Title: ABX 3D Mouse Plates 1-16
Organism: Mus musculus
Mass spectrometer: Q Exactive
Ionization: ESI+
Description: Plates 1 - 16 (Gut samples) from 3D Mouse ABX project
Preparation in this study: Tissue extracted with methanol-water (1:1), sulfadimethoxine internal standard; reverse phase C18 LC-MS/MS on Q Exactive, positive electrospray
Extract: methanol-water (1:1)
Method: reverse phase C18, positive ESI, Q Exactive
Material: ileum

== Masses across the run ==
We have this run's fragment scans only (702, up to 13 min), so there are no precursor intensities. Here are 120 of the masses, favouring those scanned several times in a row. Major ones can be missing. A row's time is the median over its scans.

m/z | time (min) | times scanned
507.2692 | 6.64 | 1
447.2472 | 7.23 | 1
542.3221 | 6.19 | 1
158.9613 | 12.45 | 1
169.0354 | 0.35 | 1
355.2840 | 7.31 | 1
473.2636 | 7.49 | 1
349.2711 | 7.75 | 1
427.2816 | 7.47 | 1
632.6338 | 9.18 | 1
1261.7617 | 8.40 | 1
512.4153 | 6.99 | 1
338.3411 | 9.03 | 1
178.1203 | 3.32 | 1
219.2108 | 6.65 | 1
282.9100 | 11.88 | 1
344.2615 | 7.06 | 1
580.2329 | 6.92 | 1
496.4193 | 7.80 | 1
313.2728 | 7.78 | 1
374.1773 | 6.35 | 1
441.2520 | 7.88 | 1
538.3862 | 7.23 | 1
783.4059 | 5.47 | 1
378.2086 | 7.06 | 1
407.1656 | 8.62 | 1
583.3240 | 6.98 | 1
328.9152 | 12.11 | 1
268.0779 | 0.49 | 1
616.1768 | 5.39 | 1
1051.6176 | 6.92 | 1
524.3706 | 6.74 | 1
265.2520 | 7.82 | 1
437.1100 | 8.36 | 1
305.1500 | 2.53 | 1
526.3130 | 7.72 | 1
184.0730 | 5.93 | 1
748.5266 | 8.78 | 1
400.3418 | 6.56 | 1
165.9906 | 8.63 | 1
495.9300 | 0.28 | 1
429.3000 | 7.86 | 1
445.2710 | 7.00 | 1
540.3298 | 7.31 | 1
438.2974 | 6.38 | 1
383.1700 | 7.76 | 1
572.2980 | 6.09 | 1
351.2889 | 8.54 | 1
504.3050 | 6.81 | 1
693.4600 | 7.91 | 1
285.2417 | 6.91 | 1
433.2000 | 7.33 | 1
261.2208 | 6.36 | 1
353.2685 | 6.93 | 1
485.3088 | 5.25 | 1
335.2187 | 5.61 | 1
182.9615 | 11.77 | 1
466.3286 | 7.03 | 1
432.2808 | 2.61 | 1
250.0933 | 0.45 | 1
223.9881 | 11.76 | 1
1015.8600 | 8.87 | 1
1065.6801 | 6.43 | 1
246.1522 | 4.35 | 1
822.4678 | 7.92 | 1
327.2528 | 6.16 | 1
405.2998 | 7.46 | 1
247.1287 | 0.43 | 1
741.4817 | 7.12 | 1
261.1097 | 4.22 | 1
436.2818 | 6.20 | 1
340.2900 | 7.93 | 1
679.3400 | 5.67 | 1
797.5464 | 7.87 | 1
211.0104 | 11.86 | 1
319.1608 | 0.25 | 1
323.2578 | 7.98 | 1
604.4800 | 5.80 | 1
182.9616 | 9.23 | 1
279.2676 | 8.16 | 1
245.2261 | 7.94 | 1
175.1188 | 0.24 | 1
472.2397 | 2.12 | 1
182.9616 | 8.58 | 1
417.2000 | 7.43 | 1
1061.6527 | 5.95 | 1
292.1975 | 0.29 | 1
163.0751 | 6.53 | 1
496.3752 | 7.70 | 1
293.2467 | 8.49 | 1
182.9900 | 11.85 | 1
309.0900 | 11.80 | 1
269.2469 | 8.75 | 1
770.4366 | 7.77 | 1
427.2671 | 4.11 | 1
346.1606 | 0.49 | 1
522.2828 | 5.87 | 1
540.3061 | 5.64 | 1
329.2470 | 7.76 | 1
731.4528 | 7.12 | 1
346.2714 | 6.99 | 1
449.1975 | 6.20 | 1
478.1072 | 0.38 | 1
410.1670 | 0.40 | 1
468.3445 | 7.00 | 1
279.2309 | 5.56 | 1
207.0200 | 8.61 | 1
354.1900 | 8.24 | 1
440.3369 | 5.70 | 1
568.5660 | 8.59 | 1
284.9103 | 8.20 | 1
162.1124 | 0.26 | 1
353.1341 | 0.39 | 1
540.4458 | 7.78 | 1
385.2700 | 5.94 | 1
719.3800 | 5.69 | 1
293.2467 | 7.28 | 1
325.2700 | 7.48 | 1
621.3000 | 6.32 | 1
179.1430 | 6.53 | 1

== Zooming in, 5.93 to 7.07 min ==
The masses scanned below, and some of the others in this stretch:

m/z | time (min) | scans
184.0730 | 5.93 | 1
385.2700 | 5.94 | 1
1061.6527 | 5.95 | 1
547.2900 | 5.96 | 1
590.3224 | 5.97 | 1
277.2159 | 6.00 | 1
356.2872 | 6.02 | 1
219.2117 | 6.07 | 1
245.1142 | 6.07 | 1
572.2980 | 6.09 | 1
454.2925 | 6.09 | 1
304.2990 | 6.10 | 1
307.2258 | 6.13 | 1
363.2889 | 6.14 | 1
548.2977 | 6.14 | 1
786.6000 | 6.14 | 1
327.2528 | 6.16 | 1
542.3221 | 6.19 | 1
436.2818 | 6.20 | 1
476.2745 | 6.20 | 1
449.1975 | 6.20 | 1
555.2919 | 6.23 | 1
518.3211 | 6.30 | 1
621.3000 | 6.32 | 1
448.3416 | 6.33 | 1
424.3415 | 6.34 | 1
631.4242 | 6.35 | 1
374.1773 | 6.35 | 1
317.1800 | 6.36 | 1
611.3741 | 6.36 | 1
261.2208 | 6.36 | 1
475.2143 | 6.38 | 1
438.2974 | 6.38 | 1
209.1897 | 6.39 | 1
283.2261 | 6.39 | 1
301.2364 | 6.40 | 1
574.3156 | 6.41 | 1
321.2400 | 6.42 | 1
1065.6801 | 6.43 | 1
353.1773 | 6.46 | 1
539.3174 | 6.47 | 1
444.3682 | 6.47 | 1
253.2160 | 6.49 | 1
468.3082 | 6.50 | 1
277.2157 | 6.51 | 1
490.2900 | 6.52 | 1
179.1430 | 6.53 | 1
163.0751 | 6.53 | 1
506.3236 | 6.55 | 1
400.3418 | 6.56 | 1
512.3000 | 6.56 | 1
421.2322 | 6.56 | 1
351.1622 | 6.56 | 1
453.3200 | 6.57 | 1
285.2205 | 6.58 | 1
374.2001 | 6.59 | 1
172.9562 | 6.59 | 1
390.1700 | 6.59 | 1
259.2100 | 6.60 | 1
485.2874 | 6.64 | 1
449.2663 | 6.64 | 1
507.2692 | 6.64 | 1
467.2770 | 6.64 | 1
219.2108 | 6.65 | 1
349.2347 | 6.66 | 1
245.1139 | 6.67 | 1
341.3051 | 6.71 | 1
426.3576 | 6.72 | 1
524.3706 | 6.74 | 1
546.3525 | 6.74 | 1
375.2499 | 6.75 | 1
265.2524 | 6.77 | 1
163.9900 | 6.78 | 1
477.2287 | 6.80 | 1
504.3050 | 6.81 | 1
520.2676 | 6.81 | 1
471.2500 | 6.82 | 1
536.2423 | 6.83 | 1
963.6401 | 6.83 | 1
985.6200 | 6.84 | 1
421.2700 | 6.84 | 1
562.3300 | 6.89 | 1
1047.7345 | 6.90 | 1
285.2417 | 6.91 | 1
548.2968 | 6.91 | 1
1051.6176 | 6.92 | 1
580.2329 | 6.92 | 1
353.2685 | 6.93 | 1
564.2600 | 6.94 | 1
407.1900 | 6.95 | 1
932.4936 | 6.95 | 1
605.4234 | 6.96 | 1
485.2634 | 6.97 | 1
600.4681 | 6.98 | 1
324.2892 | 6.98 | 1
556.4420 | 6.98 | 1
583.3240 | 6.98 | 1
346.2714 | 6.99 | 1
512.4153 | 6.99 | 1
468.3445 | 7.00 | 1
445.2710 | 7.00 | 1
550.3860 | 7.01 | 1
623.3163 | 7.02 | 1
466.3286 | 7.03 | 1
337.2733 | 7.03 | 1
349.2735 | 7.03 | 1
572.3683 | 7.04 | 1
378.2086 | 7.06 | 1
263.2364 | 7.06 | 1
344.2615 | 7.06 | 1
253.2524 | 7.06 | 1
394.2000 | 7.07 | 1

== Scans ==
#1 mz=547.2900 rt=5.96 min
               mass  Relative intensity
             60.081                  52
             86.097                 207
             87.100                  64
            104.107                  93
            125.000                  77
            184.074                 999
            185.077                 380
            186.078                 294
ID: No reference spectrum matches. Formula: undetermined. Small ions: 104.107 C5H14NO+, 86.097 C5H12N+, 60.081 C3H10N+.

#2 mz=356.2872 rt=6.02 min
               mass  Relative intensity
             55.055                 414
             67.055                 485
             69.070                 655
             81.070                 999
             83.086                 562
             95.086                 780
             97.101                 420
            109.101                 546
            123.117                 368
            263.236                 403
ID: Probably MG 18:2, C21H38O4, as [M+H]+. What was isolated is the M+1 isotope of that ion. Estimated probability 0.72.

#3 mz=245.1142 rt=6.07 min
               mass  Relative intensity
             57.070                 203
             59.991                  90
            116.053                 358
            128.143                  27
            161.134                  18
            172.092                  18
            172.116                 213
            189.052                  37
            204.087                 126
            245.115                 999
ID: Tentative composition C11H21N2S2+. Estimated probability 0.84.
Fragment ions:
245.115 = precursor
204.087 = C9H18NS2+ (loss of C2H3N)
189.052 = C7H13N2S2+ (loss of C4H8)
172.116 = C9H18NS+ (loss of C2H3NS)
128.143 = C8H18N+ (loss of C3H3NS2)
116.053 = C5H10NS+ (loss of C6H11NS)
59.991 = CH2NS+ (loss of C10H19NS)
57.070 = C4H9+ (loss of C7H12N2S2)

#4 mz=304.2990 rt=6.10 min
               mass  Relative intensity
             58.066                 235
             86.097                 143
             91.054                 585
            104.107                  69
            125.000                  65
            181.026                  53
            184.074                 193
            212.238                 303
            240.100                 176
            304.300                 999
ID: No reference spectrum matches. Formula: undetermined. Small ions: 104.107 C5H14NO+, 91.054 C7H7+, 86.097 C5H12N+, 58.066 C3H8N+.

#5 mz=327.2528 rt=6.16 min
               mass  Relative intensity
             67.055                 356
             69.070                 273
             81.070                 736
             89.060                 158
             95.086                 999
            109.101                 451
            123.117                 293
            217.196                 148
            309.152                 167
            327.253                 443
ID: Ion C19H35O4+, likely [M+H]+ of C19H34O4; structure open. Estimated probability 0.89.
Fragment ions:
327.253 = precursor
217.196 = C16H25+
123.117 = C9H15+
109.101 = C8H13+
95.086 = C7H11+
81.070 = C6H9+
69.070 = C5H9+
67.055 = C5H7+

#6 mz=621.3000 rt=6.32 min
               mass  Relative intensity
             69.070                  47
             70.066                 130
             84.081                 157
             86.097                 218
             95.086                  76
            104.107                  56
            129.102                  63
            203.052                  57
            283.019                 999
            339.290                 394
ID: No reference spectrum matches. Formula: undetermined. Small ions: 129.102 C6H13N2O+, 104.107 C5H14NO+, 95.086 C7H11+, 86.097 C5H12N+, 84.081 C5H10N+, 70.066 C4H8N+.

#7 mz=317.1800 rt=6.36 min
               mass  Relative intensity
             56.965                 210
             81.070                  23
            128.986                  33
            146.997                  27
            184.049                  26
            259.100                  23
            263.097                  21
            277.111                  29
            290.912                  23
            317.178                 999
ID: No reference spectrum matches. Formula: undetermined. Small ions: 81.070 C6H9+.

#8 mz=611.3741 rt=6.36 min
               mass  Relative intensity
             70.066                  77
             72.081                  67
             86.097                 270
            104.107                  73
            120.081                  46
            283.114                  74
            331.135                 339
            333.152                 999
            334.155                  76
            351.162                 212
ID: Tentative composition C29H57NO10P+. What was isolated is the M+1 isotope of that ion.

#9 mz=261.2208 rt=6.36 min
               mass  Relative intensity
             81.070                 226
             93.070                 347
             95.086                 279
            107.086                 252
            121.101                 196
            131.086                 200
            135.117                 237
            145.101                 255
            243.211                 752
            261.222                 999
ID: Tentatively the lipid FA 18:3 (C18H30O2, [M+H-H2O]+). Estimated probability 0.54.
Fragment ions:
261.222 = precursor
243.211 = C18H27+ (loss of H2O)
145.101 = C11H13+ (loss of C7H16O)
135.117 = C10H15+ (loss of C8H14O)
131.086 = C10H11+ (loss of C8H18O)
121.101 = C9H13+ (loss of C9H16O)
107.086 = C8H11+ (loss of C10H18O)
95.086 = C7H11+ (loss of C11H18O)
93.070 = C7H9+ (loss of C11H20O)
81.070 = C6H9+ (loss of C12H20O)

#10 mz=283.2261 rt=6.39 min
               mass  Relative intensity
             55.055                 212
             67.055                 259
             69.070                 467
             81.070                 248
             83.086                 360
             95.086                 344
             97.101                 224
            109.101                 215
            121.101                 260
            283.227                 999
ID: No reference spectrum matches. Formula: undetermined. Small ions: 121.101 C9H13+, 109.101 C8H13+, 97.101 C7H13+, 95.086 C7H11+, 83.086 C6H11+, 81.070 C6H9+, 69.070 C5H9+, 67.055 C5H7+, 55.055 C4H7+.

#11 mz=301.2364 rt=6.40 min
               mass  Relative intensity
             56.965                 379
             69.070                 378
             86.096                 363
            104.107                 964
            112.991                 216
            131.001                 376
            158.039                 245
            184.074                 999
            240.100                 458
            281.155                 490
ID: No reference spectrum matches. Formula: undetermined. Small ions: 86.096 C5H12N+, 69.070 C5H9+.

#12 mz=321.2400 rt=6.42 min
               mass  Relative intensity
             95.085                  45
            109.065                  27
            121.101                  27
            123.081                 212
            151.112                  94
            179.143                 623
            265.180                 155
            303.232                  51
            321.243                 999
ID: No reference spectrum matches. Ranked ion formulas (unconfirmed): C18H34NaO3+ 0.12. Small ions: 95.085 C7H11+.

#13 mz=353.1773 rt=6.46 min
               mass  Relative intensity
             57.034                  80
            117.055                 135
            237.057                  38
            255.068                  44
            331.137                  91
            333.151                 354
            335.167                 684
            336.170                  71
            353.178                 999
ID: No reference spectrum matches. Ranked ion formulas (unconfirmed): C19H29O4S+ 0.33. Losses from the precursor: H2O to 335.167. Small ions: 117.055 C5H9O3+, 57.034 C3H5O+.

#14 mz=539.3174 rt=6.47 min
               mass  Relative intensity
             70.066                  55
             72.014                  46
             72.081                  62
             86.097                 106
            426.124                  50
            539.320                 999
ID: Tentatively the lipid PE 20:1;O (C25H48NO9P, [M+H]+). What was isolated is the M+1 isotope of that ion. Estimated probability 0.52.

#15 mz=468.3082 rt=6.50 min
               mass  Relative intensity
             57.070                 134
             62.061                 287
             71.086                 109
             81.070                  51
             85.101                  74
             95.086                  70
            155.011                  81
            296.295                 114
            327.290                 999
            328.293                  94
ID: Fragments are those of a lysophosphatidylethanolamine. Mass fits LPE 17:0, C22H46NO7P, as [M+H]+. The spectrum gives chain length, not branching or attachment site.
Fragment ions:
327.290 = C20H39O3+ (loss of C2H8NO4P)
296.295 = C19H38NO+ (loss of C3H9O6P)
155.011 = C3H8O5P+
95.086 = C7H11+
85.101 = C6H13+
81.070 = C6H9+
71.086 = C5H11+
62.061 = C2H8NO+
57.070 = C4H9+

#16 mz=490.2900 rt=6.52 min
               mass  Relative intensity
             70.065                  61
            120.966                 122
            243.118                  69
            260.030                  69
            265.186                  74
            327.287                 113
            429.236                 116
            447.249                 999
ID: Comes out with scan 15, and the two masses fit one molecule, C22H46NO7P, as [M+H]+ there and [M+Na]+ here. Tentatively the lipid LPE 17:0 (C22H46NO7P, [M+Na]+). Estimated probability 0.93.
Fragment ions:
447.249 = C20H41NaO7P+ (loss of C2H5N)
70.065 = C4H8N+

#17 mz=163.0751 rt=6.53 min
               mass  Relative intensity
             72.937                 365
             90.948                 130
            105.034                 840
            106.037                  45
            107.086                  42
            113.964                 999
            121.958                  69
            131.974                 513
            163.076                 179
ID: Ion formula C10H11O2+; adduct and structure open. Some main peaks are unassigned, so the spectrum may be mixed.

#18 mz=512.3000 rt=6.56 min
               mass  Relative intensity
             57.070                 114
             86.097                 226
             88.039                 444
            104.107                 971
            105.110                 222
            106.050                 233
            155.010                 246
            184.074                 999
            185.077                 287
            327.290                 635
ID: Tentatively the lipid LPS 17:0 (C23H46NO9P, [M+H]+). Estimated probability 0.62.
Fragment ions:
327.290 = C20H39O3+ (loss of C3H8NO6P)
184.074 = C5H15NO4P+
155.010 = C3H8O5P+
106.050 = C3H8NO3+
104.107 = C5H14NO+
88.039 = C3H6NO2+
86.097 = C5H12N+
57.070 = C4H9+

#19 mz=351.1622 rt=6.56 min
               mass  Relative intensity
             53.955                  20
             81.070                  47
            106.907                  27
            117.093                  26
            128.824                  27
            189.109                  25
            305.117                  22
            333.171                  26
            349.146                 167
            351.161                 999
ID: Tentative composition C19H27O4S+.

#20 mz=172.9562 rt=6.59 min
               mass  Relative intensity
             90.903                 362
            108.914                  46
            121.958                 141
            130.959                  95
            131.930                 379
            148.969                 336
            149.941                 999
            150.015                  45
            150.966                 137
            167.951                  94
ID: Reads as inorganic or metal-containing ion. Estimated probability 0.80.

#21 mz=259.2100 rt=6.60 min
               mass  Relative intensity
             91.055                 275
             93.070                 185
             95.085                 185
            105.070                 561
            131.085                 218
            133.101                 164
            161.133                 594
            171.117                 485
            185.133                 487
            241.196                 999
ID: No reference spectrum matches. Formula: undetermined.

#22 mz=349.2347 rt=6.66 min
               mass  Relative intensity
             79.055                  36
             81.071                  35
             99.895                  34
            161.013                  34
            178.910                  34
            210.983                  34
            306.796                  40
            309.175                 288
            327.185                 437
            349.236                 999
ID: Ion formula C19H34NaO4+; adduct and structure open. This ion alone may not settle the call.

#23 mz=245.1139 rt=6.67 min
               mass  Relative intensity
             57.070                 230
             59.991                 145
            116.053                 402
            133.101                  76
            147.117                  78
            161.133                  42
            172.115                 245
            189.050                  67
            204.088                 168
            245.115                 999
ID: Tentative composition C11H21N2S2+. Estimated probability 0.84.
Fragment ions:
245.115 = precursor
204.088 = C9H18NS2+ (loss of C2H3N)
172.115 = C9H18NS+ (loss of C2H3NS)
147.117 = C11H15+
133.101 = C10H13+
116.053 = C5H10NS+ (loss of C6H11NS)
59.991 = CH2NS+ (loss of C10H19NS)
57.070 = C4H9+ (loss of C7H12N2S2)

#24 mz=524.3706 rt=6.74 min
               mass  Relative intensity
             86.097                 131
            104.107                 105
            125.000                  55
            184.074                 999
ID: Lipid: LPC 18:0 (C26H54NO7P, [M+H]+).
Fragment ions:
184.074 = C5H15NO4P+
125.000 = C2H6O4P+
104.107 = C5H14NO+
86.097 = C5H12N+

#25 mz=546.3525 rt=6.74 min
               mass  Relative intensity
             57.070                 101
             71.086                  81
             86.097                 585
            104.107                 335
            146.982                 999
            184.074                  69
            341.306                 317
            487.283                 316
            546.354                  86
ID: Comes out with scan 24, and together they fit one molecule, C26H54NO7P, as [M+H]+ there and [M+Na]+ here. The ion is then C26H54NNaO7P+.
Fragment ions:
546.354 = precursor
341.306 = C21H41O3+
146.982 = C2H5NaO4P+
104.107 = C5H14NO+
86.097 = C5H12N+
71.086 = C5H11+
57.070 = C4H9+

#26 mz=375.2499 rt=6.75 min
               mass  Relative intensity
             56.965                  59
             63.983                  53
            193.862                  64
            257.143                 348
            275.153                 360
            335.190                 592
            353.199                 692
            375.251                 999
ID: Tentative composition C21H36NaO4+. This ion alone may not settle the call. Some main peaks are unassigned, so the spectrum may be mixed.

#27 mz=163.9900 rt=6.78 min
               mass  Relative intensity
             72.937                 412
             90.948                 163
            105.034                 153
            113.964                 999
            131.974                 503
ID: Reads as inorganic or metal-containing ion. Estimated probability 0.80.

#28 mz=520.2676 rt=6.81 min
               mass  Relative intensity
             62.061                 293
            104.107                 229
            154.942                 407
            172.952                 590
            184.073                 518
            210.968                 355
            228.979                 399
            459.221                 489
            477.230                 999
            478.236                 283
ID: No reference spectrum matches. Formula: undetermined. Small ions: 104.107 C5H14NO+, 62.061 C2H8NO+.

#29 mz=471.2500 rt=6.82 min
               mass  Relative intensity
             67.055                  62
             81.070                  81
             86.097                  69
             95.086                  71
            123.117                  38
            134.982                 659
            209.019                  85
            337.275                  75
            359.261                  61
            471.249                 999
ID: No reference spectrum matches. Formula: undetermined. Small ions: 123.117 C9H15+, 95.086 C7H11+, 86.097 C5H12N+, 81.070 C6H9+, 67.055 C5H7+.

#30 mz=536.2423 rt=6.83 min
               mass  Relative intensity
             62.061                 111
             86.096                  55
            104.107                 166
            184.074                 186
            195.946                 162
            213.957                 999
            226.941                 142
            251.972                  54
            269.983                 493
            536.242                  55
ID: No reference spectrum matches. Formula: undetermined. Small ions: 104.107 C5H14NO+, 86.096 C5H12N+, 62.061 C2H8NO+.

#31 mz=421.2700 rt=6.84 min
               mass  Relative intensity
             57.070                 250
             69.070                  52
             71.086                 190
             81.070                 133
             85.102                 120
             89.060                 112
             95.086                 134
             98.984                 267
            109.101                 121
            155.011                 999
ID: Tentative composition C21H42O6P+. Estimated probability 0.74. Class: Glycerophospholipids.
Chance of each structure for C21H41O6P [M+H]+:
CPA(18:0/0:0), CCCCCCCCCCCCCCCCCC(=O)OCC1COP(=O)(O)O1: 41%
other: 59%
Fragment ions:
155.011 = C3H8O5P+
109.101 = C8H13+
98.984 = H4O4P+
95.086 = C7H11+
85.102 = C6H13+
81.070 = C6H9+
71.086 = C5H11+
69.070 = C5H9+
57.070 = C4H9+

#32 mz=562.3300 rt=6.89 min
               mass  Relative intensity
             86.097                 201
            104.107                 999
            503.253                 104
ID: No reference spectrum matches. Ranked ion formulas (unconfirmed): C30H48N3O5S+ 0.36. Small ions: 104.107 C5H14NO+, 86.097 C5H12N+.

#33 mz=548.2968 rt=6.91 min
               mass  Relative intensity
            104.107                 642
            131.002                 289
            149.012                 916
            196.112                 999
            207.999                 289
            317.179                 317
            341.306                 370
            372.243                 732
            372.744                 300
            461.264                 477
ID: Tentatively the lipid LPS 18:0 (C24H48NO9P, [M+Na]+). This scan alone may not settle the call. Estimated probability 0.52.
Fragment ions:
461.264 = C21H43NaO7P+ (loss of C3H5NO2)
341.306 = C21H41O3+
207.999 = C3H8NNaO6P+
196.112 = C14H14N+
104.107 = C5H14NO+

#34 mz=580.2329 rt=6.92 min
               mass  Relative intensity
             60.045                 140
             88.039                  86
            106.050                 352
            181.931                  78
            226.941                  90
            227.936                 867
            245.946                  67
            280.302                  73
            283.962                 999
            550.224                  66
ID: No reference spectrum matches. Formula: undetermined. Small ions: 106.050 C3H8NO3+, 88.039 C3H6NO2+, 60.045 C2H6NO+.

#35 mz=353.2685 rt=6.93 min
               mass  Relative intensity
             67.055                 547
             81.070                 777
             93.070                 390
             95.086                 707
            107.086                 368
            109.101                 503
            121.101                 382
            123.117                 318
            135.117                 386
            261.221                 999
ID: Tentatively the lipid MG 18:3 (C21H36O4, [M+H]+). Estimated probability 0.57.
Fragment ions:
261.221 = C18H29O+ (loss of C3H8O3)
135.117 = C10H15+
123.117 = C9H15+
121.101 = C9H13+
109.101 = C8H13+
107.086 = C8H11+
95.086 = C7H11+
93.070 = C7H9+
81.070 = C6H9+
67.055 = C5H7+

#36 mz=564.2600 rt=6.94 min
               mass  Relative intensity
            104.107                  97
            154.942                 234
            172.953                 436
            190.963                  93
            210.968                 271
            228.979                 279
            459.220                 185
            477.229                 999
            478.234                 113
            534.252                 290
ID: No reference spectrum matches. Formula: undetermined. Losses from the precursor: CH2O to 534.252. Small ions: 104.107 C5H14NO+.

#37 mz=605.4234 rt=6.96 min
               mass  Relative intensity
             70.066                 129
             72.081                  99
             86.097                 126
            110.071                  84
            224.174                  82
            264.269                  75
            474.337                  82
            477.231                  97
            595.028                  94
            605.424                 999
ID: Tentative composition C35H58N4NaOS+. This scan alone may not settle the call. Estimated probability 0.69.
Fragment ions:
605.424 = precursor
474.337 = C25H47N4NaOS+•
264.269 = C18H34N+
224.174 = C10H23N3NaO+
110.071 = C5H8N3+
86.097 = C5H12N+
72.081 = C4H10N+
70.066 = C4H8N+

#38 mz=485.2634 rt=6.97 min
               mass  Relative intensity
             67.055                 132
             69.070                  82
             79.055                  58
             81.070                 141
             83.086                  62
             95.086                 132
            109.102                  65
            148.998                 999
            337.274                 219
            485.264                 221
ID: [M+Na]+ of C23H43O7P; a weak lead is CCCCCC=CCC=CCCCCCCCC(=O)OCC(O)COP(=O)(O)OCC or something close to it. Estimated probability 0.52. Class: Glycerophospholipids.
Chance of each structure for C23H43O7P [M+Na]+:
CCCCCC=CCC=CCCCCCCCC(=O)OCC(O)COP(=O)(O)OCC: 38%
CCCCCC=CCC=CCCCCCCCC(=O)OCC(O)COP(=O)(OC)OC (in silico): 8%
other: 54%
Fragment ions:
485.264 = precursor
337.274 = C21H37O3+ (loss of C2H6NaO4P)
148.998 = C2H7NaO4P+
109.102 = C8H13+
95.086 = C7H11+
83.086 = C6H11+
81.070 = C6H9+
79.055 = C6H7+
69.070 = C5H9+
67.055 = C5H7+

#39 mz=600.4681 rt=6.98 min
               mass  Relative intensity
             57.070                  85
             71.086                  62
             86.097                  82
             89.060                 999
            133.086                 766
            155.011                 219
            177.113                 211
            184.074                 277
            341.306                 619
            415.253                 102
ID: Likely Polidocanol, CCCCCCCCCCCCOCCOCCOCCOCCOCCOCCOCCOCCOCCO or a close isomer (C30H62O10, [M+NH4]+). Estimated probability 0.72. Class: Organooxygen compounds.
Fragment ions:
415.253 = C18H39O10+ (loss of C12H27N)
177.113 = C8H17O4+
133.086 = C6H13O3+
89.060 = C4H9O2+
71.086 = C5H11+
57.070 = C4H9+

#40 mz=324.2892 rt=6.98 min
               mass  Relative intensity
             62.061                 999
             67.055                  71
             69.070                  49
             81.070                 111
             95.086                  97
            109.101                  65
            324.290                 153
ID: [M+H]+ of NAE 18:2, C20H37NO2. Estimated probability 0.99.
Fragment ions:
324.290 = precursor
109.101 = C8H13+
95.086 = C7H11+
81.070 = C6H9+
69.070 = C5H9+
67.055 = C5H7+
62.061 = C2H8NO+

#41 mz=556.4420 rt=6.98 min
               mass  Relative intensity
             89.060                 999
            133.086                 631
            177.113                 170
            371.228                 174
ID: Likely Octaethylene glycol monododecyl ether, CCCCCCCCCCCCOCCOCCOCCOCCOCCOCCOCCOCCO or a close isomer (C28H58O9, [M+NH4]+). Estimated probability 0.74. Class: Organooxygen compounds.
Fragment ions:
371.228 = C16H35O9+ (loss of C12H27N)
177.113 = C8H17O4+
133.086 = C6H13O3+
89.060 = C4H9O2+

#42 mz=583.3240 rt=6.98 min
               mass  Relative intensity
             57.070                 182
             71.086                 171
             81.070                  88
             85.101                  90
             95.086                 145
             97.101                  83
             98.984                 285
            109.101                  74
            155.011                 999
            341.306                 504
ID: Probably LPI 18:0, C27H53O12P, as [M+H-H2O]+. Estimated probability 0.84.
Fragment ions:
341.306 = C21H41O3+
155.011 = C3H8O5P+
109.101 = C8H13+
98.984 = H4O4P+
97.101 = C7H13+
95.086 = C7H11+
85.101 = C6H13+
81.070 = C6H9+
71.086 = C5H11+
57.070 = C4H9+

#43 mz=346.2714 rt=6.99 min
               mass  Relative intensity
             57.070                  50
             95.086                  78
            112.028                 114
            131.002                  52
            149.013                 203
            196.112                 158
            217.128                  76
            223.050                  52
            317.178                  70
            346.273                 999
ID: Elutes with scan 40, and together they fit one molecule, C20H37NO2, as [M+H]+ there and [M+Na]+ here. So this ion is probably C20H37NNaO2+.

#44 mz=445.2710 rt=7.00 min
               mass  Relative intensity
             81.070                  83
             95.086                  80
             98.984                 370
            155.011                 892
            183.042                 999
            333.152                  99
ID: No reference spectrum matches. Ranked ion formulas (unconfirmed): C23H42O6P+ 0.71; C25H42KO4+ 0.12; C28H38NaO3+ 0.11. Top candidate: [M+H]+ of C23H41O6P. Under C23H42O6P+: fragments: 183.042 C5H12O5P+, 155.011 C3H8O5P+, 98.984 H4O4P+, 95.086 C7H11+, 81.070 C6H9+.

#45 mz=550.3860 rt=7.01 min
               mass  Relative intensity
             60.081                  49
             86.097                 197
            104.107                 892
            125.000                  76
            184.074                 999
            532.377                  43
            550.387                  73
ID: Fragments are those of a lysophosphatidylcholine. Mass fits LPC 20:1, C28H56NO7P, as [M+H]+. Double-bond position and branching are not determined.
Fragment ions:
550.387 = precursor
532.377 = C28H55NO6P+ (loss of H2O)
184.074 = C5H15NO4P+
125.000 = C2H6O4P+
104.107 = C5H14NO+
86.097 = C5H12N+
60.081 = C3H10N+

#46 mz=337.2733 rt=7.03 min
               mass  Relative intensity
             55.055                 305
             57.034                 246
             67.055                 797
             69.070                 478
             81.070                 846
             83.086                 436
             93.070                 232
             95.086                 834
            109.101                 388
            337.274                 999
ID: Ion formula C21H37O3+; adduct and structure open. Estimated probability 1.00.
Fragment ions:
337.274 = precursor
109.101 = C8H13+
95.086 = C7H11+
93.070 = C7H9+
83.086 = C6H11+
81.070 = C6H9+
69.070 = C5H9+
67.055 = C5H7+
57.034 = C3H5O+
55.055 = C4H7+

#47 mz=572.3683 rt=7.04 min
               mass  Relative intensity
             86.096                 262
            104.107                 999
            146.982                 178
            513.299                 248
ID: Appears at about the same time as scan 45, and the two masses fit one molecule, C28H56NO7P, as [M+H]+ there and [M+Na]+ here. So this ion is probably C28H56NNaO7P+.
Fragment ions:
146.982 = C2H5NaO4P+
104.107 = C5H14NO+
86.096 = C5H12N+

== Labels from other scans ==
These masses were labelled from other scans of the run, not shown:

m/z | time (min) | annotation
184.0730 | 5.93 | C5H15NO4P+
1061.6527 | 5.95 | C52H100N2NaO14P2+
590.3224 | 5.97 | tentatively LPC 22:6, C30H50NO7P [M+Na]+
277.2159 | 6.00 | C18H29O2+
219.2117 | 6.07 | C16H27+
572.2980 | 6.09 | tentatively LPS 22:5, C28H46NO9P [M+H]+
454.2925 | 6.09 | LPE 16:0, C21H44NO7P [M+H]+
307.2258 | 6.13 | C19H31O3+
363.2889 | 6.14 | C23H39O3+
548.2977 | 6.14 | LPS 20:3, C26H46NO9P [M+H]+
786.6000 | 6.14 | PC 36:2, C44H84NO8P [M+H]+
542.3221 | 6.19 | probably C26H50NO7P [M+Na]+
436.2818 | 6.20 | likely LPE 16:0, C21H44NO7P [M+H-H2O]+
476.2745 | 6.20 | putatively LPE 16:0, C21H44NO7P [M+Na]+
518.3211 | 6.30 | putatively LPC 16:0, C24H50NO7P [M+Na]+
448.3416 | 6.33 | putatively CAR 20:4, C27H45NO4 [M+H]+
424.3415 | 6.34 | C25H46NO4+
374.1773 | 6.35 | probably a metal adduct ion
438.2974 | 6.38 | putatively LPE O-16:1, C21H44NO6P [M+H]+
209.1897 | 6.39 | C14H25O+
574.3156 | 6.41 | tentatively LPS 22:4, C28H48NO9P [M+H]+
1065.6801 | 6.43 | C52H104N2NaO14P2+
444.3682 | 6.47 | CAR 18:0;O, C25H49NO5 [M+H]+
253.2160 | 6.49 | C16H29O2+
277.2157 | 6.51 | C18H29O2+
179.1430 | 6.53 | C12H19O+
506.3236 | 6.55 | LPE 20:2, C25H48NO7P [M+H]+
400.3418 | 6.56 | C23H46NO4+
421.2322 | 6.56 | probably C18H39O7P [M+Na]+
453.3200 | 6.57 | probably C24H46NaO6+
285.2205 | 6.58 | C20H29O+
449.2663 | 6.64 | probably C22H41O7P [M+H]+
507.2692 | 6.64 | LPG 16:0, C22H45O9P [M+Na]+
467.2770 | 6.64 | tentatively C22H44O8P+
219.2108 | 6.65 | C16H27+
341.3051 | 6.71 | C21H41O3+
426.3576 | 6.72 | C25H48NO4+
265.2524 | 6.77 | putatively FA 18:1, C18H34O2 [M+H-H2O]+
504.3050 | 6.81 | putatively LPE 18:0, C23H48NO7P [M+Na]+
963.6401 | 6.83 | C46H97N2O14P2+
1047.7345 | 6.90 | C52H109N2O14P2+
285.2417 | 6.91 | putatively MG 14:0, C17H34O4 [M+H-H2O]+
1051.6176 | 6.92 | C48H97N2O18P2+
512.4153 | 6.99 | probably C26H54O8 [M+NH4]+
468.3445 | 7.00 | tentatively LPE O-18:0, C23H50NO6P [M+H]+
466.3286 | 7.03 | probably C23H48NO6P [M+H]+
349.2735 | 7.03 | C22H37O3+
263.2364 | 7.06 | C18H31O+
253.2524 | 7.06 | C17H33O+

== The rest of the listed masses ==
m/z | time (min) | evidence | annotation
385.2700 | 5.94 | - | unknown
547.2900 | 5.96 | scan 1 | unknown
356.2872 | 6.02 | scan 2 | perhaps an isotope peak of C21H39O4+
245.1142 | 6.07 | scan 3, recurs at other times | tentatively C11H21N2S2+ (perhaps background, or a peak's tail)
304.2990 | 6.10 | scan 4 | unknown
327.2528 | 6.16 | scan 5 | probably C19H34O4 [M+H]+
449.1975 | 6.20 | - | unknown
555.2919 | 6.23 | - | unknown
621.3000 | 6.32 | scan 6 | unknown
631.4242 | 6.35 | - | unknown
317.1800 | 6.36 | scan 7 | unknown
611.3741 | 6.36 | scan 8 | perhaps an isotope peak of C29H57NO10P+
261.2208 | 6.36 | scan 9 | tentatively FA 18:3, C18H30O2 [M+H-H2O]+
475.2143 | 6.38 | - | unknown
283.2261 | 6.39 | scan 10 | unknown
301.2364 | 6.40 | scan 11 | unknown
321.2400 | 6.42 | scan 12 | unknown
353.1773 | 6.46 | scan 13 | unknown
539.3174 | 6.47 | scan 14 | perhaps an isotope peak of C25H49NO9P+
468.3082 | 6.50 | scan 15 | LPE 17:0, C22H46NO7P [M+H]+
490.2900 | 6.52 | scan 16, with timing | probably [M+Na]+ of the molecule that gives 468.3082 (LPE 17:0)
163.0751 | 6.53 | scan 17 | probably C10H11O2+ (the spectrum may be mixed)
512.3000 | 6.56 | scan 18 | tentatively LPS 17:0, C23H46NO9P [M+H]+
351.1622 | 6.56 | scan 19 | tentatively C19H27O4S+
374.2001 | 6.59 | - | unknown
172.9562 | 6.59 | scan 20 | probably an inorganic or metal-containing ion
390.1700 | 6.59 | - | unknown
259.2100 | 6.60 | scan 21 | unknown
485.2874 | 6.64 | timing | probably [M+H]+ of the molecule that gives 507.2692 (LPG 16:0)
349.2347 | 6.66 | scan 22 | probably C19H34NaO4+
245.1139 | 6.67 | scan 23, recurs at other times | tentatively C11H21N2S2+ (perhaps background, or a peak's tail)
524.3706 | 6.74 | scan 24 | LPC 18:0, C26H54NO7P [M+H]+
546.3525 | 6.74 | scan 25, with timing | probably [M+Na]+ of the molecule that gives 524.3706 (LPC 18:0)
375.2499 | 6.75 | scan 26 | tentatively C21H36NaO4+ (the spectrum may be mixed)
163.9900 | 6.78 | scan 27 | probably an inorganic or metal-containing ion
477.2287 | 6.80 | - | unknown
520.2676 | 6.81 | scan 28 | unknown
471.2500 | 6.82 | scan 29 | unknown
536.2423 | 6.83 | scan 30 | unknown
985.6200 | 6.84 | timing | probably [2M+Na]+ of the molecule that gives 504.3050 (putatively LPE 18:0)
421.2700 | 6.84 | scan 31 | tentatively C21H42O6P+
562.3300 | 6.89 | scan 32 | unknown
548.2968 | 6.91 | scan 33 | tentatively LPS 18:0, C24H48NO9P [M+Na]+
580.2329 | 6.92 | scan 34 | unknown
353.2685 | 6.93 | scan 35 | tentatively MG 18:3, C21H36O4 [M+H]+
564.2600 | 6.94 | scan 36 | unknown
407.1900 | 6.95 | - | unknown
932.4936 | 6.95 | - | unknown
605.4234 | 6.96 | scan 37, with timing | tentatively C35H58N4NaOS+, though it may just be [M+Na]+ of the molecule that gives 600.4681 (likely Polidocanol or an isomer), usually a lab contaminant
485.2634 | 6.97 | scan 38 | tentatively CCCCCC=CCC=CCCCCCCCC(=O)OCC(O)COP(=O)(O)OCC or an isomer, C23H43O7P [M+Na]+
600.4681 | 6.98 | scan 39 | likely Polidocanol or an isomer, C30H62O10 [M+NH4]+, usually a lab contaminant
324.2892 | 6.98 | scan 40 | NAE 18:2, C20H37NO2 [M+H]+
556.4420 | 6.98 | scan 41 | likely Octaethylene glycol monododecyl ether or an isomer, C28H58O9 [M+NH4]+, usually a lab contaminant
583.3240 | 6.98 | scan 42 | likely LPI 18:0, C27H53O12P [M+H-H2O]+
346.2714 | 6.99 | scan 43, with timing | probably [M+Na]+ of the molecule that gives 324.2892 (NAE 18:2)
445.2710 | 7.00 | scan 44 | unknown
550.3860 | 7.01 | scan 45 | LPC 20:1, C28H56NO7P [M+H]+
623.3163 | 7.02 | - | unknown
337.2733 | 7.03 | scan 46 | C21H37O3+
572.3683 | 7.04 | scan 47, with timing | probably [M+Na]+ of the molecule that gives 550.3860 (LPC 20:1)
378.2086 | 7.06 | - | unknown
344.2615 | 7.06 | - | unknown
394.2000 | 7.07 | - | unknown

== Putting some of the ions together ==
- At 6.50 min, 2 masses probably come from one molecule, LPE 17:0 (C22H46NO7P): 468.3082 [M+H]+ and 490.2900 [M+Na]+.
- At 6.64 min, 2 masses probably come from one molecule, LPG 16:0 (C22H45O9P): 507.2692 [M+Na]+ and 485.2874 [M+H]+.
- At 6.74 min, 2 masses probably come from one molecule, LPC 18:0 (C26H54NO7P): 524.3706 [M+H]+ and 546.3525 [M+Na]+.
- At 6.81 min, 2 masses probably come from one molecule, putatively LPE 18:0 (C23H48NO7P): 504.3050 [M+Na]+ and 985.6200 [2M+Na]+.
- At 6.98 min, 2 masses probably come from one molecule, NAE 18:2 (C20H37NO2): 324.2892 [M+H]+ and 346.2714 [M+Na]+.
- At 7.01 min, 2 masses probably come from one molecule, LPC 20:1 (C28H56NO7P): 550.3860 [M+H]+ and 572.3683 [M+Na]+.